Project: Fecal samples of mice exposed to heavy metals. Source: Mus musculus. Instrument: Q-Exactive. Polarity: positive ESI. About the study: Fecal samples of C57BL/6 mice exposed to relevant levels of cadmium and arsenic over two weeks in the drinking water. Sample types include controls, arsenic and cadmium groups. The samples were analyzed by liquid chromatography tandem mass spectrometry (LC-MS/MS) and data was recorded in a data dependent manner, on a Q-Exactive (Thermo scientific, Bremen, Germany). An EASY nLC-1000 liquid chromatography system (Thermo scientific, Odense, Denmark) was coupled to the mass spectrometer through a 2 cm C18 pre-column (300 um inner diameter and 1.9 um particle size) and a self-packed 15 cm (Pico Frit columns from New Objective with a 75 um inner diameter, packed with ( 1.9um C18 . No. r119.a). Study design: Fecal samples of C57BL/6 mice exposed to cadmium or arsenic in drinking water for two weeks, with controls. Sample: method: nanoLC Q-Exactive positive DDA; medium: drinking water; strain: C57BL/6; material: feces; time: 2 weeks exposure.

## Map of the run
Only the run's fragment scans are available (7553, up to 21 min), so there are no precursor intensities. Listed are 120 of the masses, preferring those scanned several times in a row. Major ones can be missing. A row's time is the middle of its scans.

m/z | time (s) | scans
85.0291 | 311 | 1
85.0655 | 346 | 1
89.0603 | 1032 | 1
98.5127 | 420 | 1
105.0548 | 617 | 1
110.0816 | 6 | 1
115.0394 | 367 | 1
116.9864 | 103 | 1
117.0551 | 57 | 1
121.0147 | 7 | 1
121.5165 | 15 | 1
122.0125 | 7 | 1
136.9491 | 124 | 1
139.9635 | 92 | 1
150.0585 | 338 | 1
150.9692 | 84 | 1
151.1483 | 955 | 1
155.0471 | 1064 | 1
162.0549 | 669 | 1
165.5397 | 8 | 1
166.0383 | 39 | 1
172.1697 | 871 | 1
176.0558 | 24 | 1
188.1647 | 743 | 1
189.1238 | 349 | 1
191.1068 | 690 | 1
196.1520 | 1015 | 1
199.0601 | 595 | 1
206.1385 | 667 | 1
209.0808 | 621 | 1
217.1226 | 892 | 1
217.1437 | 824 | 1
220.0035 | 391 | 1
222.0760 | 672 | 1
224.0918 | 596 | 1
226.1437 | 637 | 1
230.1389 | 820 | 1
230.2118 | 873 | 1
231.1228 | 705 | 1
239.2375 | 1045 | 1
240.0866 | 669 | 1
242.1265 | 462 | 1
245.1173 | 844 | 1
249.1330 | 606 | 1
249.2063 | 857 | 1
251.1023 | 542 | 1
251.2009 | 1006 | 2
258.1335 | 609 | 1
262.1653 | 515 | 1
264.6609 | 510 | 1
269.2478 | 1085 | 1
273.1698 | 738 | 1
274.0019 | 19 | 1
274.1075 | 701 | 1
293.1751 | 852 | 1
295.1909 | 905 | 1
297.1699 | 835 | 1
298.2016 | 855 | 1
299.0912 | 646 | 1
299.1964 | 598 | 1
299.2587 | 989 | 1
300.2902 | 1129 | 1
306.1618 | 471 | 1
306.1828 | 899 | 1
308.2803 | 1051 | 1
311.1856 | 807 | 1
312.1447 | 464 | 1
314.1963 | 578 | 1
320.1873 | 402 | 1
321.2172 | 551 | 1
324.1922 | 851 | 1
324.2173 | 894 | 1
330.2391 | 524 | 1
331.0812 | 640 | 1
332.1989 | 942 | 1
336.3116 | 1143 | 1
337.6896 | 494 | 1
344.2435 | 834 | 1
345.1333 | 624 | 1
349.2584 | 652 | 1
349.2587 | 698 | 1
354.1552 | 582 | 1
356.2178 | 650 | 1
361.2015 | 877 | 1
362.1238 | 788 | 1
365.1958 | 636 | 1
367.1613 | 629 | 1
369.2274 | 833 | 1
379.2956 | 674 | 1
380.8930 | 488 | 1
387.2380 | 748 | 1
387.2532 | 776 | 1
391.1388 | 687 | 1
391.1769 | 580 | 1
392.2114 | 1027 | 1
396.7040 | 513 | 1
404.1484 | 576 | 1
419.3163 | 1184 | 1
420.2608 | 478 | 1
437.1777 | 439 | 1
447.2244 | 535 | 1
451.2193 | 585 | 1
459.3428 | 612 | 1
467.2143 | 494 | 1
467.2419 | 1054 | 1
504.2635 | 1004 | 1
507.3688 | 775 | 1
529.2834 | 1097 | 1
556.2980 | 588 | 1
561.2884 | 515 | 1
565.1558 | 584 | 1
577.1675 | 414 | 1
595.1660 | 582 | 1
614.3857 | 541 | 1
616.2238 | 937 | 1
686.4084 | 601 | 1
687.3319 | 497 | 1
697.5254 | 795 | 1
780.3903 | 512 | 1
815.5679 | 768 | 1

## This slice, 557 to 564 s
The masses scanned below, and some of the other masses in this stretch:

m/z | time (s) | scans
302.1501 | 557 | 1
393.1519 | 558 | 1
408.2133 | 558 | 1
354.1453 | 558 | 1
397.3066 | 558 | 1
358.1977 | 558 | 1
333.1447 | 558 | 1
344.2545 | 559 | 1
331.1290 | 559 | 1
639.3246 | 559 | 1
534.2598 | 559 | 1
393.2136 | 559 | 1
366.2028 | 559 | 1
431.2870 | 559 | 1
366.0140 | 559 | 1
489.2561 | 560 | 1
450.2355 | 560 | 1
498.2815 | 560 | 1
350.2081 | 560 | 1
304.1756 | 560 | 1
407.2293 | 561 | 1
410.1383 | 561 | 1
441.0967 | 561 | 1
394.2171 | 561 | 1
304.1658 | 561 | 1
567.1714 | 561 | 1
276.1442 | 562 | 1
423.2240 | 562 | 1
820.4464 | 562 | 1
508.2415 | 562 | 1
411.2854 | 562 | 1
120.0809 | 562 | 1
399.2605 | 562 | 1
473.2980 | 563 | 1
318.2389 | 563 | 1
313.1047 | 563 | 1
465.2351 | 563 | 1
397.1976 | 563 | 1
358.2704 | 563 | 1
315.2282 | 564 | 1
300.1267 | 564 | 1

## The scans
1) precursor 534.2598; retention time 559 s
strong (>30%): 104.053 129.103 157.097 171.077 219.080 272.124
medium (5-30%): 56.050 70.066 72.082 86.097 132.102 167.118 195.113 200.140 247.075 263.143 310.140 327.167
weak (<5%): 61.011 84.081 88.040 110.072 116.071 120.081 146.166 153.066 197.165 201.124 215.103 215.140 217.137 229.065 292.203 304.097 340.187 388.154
Ion C22H40N5O8S+, likely [M+H]+ of C22H39N5O8S; structure open. Class: Carboxylic acids and derivatives.

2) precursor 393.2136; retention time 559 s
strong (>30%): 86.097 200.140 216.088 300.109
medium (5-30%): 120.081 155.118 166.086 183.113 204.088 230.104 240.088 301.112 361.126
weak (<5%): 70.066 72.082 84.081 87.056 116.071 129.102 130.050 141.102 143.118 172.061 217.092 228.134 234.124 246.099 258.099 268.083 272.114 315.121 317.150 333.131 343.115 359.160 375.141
Ion formula C19H29N4O5+; adduct and structure open.

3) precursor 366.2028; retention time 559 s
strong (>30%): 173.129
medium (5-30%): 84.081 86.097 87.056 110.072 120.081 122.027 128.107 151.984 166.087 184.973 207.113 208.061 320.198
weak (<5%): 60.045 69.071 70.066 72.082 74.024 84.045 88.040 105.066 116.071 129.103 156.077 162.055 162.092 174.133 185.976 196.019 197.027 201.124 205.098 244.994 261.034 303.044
Ion C18H28N3O5+, likely [M+H]+ of C18H27N3O5; structure open.
Possible structures for C18H27N3O5 [M+H]+ (probability):
0.23 Ser-Ile-Phe, CCC(C)C(NC(=O)C(N)CO)C(=O)NC(Cc1ccccc1)C(=O)O
0.13 Ser-Leu-Phe, CC(C)CC(NC(=O)C(N)CO)C(=O)NC(Cc1ccccc1)C(=O)O
0.64 something else

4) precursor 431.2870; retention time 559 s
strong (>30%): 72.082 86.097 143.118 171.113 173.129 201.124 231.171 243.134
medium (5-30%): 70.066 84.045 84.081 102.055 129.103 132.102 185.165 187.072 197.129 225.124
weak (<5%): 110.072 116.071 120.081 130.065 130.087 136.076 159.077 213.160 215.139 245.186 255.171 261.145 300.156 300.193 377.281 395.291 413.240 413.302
Tentative composition C20H39N4O6+.

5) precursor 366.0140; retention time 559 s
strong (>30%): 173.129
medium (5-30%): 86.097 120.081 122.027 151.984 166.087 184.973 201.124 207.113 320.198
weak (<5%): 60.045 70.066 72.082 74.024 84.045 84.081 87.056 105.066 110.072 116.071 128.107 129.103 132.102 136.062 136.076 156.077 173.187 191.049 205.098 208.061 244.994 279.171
By mass alone: 120.081 C8H10N+, 86.097 C5H12N+.

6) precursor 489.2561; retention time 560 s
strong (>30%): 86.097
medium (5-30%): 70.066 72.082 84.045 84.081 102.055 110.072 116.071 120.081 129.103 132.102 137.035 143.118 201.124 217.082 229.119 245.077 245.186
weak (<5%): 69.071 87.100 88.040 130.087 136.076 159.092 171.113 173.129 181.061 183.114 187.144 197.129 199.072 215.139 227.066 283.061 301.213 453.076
Ion C21H37N4O9+, likely [M+H]+ of C21H36N4O9; structure open.

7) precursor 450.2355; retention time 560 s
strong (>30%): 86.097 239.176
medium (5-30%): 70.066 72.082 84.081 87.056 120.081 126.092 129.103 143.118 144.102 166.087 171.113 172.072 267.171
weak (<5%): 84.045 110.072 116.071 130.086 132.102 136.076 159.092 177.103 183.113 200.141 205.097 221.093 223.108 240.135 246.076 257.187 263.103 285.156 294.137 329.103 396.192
Ion C21H32N5O6+, likely [M+H]+ of C21H31N5O6; structure open. Class: Polypeptides.

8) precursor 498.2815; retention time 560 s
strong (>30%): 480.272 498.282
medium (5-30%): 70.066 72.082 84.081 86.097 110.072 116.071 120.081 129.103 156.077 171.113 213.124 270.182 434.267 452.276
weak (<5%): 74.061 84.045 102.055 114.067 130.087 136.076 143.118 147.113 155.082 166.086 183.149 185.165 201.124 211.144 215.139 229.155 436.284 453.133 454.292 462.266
Tentative composition C24H40N3O8+. A better scan would help confirm this.

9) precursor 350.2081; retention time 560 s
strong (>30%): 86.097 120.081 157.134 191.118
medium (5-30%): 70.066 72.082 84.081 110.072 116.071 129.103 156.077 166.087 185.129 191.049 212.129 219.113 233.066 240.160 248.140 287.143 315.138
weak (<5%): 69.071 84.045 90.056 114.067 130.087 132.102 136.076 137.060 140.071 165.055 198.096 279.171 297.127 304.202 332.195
Ion C18H28N3O4+, likely [M+H]+ of C18H27N3O4; structure open. Class: Polypeptides.
Possible structures for C18H27N3O4 [M+H]+ (probability):
0.08 Leu-Ala-Phe, CC(C)CC(N)C(=O)NC(C)C(=O)NC(Cc1ccccc1)C(=O)O
0.04 Ala-Ile-Phe, CCC(C)C(NC(=O)C(C)N)C(=O)NC(Cc1ccccc1)C(=O)O
0.88 something else

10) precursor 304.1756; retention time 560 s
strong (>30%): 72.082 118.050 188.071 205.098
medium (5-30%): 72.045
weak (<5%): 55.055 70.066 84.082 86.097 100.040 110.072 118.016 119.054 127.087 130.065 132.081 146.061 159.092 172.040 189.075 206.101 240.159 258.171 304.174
Tentative composition C14H26NO6+. This spectrum alone may not be enough to confirm it.

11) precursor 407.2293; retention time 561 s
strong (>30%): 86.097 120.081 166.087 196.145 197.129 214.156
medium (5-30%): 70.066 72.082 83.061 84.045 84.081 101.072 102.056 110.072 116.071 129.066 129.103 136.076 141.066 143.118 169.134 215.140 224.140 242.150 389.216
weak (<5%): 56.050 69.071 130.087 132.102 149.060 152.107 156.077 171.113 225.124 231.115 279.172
[M+H]+ of C20H30N4O5; a weak lead is Gln-Ile-Phe, CCC(C)C(NC(=O)C(N)CCC(N)=O)C(=O)NC(Cc1ccccc1)C(=O)O or something close to it.
Possible structures for C20H30N4O5 [M+H]+ (probability):
0.23 Gln-Ile-Phe, CCC(C)C(NC(=O)C(N)CCC(N)=O)C(=O)NC(Cc1ccccc1)C(=O)O
0.08 Gln-Leu-Phe, CC(C)CC(NC(=O)C(N)CCC(N)=O)C(=O)NC(Cc1ccccc1)C(=O)O
0.69 something else

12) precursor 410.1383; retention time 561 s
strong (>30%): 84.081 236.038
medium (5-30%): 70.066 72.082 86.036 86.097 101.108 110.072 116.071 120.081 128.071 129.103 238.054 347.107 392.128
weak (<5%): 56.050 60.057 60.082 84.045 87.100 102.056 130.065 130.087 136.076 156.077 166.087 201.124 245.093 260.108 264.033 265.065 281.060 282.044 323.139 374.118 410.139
Ion C18H24N3O6S+, likely [M+H]+ of C18H23N3O6S; structure open.

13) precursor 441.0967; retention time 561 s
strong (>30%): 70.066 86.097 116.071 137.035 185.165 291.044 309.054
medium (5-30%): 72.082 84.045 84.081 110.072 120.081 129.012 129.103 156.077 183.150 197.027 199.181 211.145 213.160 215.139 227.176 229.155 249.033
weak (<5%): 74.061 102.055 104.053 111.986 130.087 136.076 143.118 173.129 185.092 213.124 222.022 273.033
Candidate ion formulas, none certain: C18H21N2O9S+, score 0.57. Top candidate: [M+H]+ of C18H20N2O9S. Neutral losses: C5H8O4 to 309.054. By mass alone: 116.071 C5H10NO2+, 86.097 C5H12N+, 84.081 C5H10N+, 72.082 C4H10N+, 70.066 C4H8N+.

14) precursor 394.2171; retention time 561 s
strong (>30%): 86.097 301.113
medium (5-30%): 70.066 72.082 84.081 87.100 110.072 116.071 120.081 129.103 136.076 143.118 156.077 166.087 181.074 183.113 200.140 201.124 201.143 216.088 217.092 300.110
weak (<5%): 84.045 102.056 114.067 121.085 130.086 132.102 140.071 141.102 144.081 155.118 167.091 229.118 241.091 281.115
[M+H]+ of C19H28N4O5; a weak lead is Leu-Asn-Phe, CC(C)CC(N)C(=O)NC(CC(N)=O)C(=O)NC(Cc1ccccc1)C(=O)O or something close to it. What was isolated is the M+1 isotope of that ion.

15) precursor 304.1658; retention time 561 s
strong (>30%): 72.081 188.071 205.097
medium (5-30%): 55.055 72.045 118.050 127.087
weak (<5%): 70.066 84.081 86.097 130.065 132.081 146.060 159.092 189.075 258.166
Neutral formula C16H21N3O3 ([M+H]+); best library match Val-trp, SMILES CC(C)C(N)C(=O)NC(Cc1c[nH]c2ccccc12)C(=O)O.

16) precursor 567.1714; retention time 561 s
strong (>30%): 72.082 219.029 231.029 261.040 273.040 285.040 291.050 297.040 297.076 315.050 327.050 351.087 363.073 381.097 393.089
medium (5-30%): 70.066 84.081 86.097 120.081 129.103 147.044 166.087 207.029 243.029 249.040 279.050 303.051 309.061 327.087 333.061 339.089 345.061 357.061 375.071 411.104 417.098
By mass alone: 120.081 C8H10N+, 86.097 C5H12N+, 84.081 C5H10N+, 72.082 C4H10N+, 70.066 C4H8N+.

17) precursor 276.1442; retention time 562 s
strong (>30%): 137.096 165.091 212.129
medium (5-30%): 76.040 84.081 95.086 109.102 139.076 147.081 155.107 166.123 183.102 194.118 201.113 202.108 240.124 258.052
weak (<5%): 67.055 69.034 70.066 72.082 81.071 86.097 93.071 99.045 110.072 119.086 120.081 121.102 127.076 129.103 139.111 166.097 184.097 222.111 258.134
Ion C12H22NO6+, likely [M+H]+ of C12H21NO6; structure open.

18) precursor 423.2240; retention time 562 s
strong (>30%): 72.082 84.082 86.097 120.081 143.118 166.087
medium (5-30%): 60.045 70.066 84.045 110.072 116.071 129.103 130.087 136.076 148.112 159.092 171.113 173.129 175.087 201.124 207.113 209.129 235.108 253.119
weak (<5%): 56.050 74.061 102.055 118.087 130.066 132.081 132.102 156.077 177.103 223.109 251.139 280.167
Ion C20H31N4O6+, likely [M+H]+ of C20H30N4O6; structure open.

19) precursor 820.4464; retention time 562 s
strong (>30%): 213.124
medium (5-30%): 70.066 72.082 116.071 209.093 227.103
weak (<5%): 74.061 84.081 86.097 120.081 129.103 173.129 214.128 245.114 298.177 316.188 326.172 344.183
By mass alone: 116.071 C5H10NO2+, 72.082 C4H10N+, 70.066 C4H8N+.

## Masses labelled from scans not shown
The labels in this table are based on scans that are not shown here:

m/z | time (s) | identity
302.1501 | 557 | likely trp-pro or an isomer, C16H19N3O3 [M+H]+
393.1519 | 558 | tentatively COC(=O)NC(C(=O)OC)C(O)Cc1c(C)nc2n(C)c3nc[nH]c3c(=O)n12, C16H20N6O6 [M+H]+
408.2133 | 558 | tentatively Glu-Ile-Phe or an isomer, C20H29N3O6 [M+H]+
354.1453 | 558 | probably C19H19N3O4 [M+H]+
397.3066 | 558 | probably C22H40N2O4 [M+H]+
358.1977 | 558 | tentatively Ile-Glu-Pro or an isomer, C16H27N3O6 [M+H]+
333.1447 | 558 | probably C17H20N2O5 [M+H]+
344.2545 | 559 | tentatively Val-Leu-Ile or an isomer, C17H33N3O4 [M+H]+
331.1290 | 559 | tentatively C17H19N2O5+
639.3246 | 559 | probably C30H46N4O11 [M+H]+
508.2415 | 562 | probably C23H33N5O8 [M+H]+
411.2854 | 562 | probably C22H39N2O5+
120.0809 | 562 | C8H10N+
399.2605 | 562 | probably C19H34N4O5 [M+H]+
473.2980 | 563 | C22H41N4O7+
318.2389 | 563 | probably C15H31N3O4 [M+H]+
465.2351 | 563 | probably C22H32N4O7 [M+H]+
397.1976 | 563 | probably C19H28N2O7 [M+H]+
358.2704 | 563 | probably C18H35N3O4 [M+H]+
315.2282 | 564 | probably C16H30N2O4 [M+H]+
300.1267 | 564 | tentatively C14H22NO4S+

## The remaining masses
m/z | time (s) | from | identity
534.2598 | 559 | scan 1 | probably C22H39N5O8S [M+H]+
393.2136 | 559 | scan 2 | C19H29N4O5+
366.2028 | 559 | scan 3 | probably C18H27N3O5 [M+H]+
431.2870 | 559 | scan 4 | tentatively C20H39N4O6+
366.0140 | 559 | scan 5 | unknown
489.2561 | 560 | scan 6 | probably C21H36N4O9 [M+H]+
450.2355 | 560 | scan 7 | probably C21H31N5O6 [M+H]+
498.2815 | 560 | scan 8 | tentatively C24H40N3O8+
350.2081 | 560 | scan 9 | probably C18H27N3O4 [M+H]+
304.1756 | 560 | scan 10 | tentatively C14H26NO6+
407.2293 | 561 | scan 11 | tentatively Gln-Ile-Phe or an isomer, C20H30N4O5 [M+H]+
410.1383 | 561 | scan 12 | probably C18H23N3O6S [M+H]+
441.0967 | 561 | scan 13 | unknown
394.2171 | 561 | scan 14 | perhaps an isotope peak of C19H29N4O5+
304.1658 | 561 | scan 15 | putatively Val-trp, C16H21N3O3 [M+H]+
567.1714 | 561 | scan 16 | unknown
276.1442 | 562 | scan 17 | probably C12H21NO6 [M+H]+
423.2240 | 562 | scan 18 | probably C20H30N4O6 [M+H]+
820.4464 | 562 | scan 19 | unknown
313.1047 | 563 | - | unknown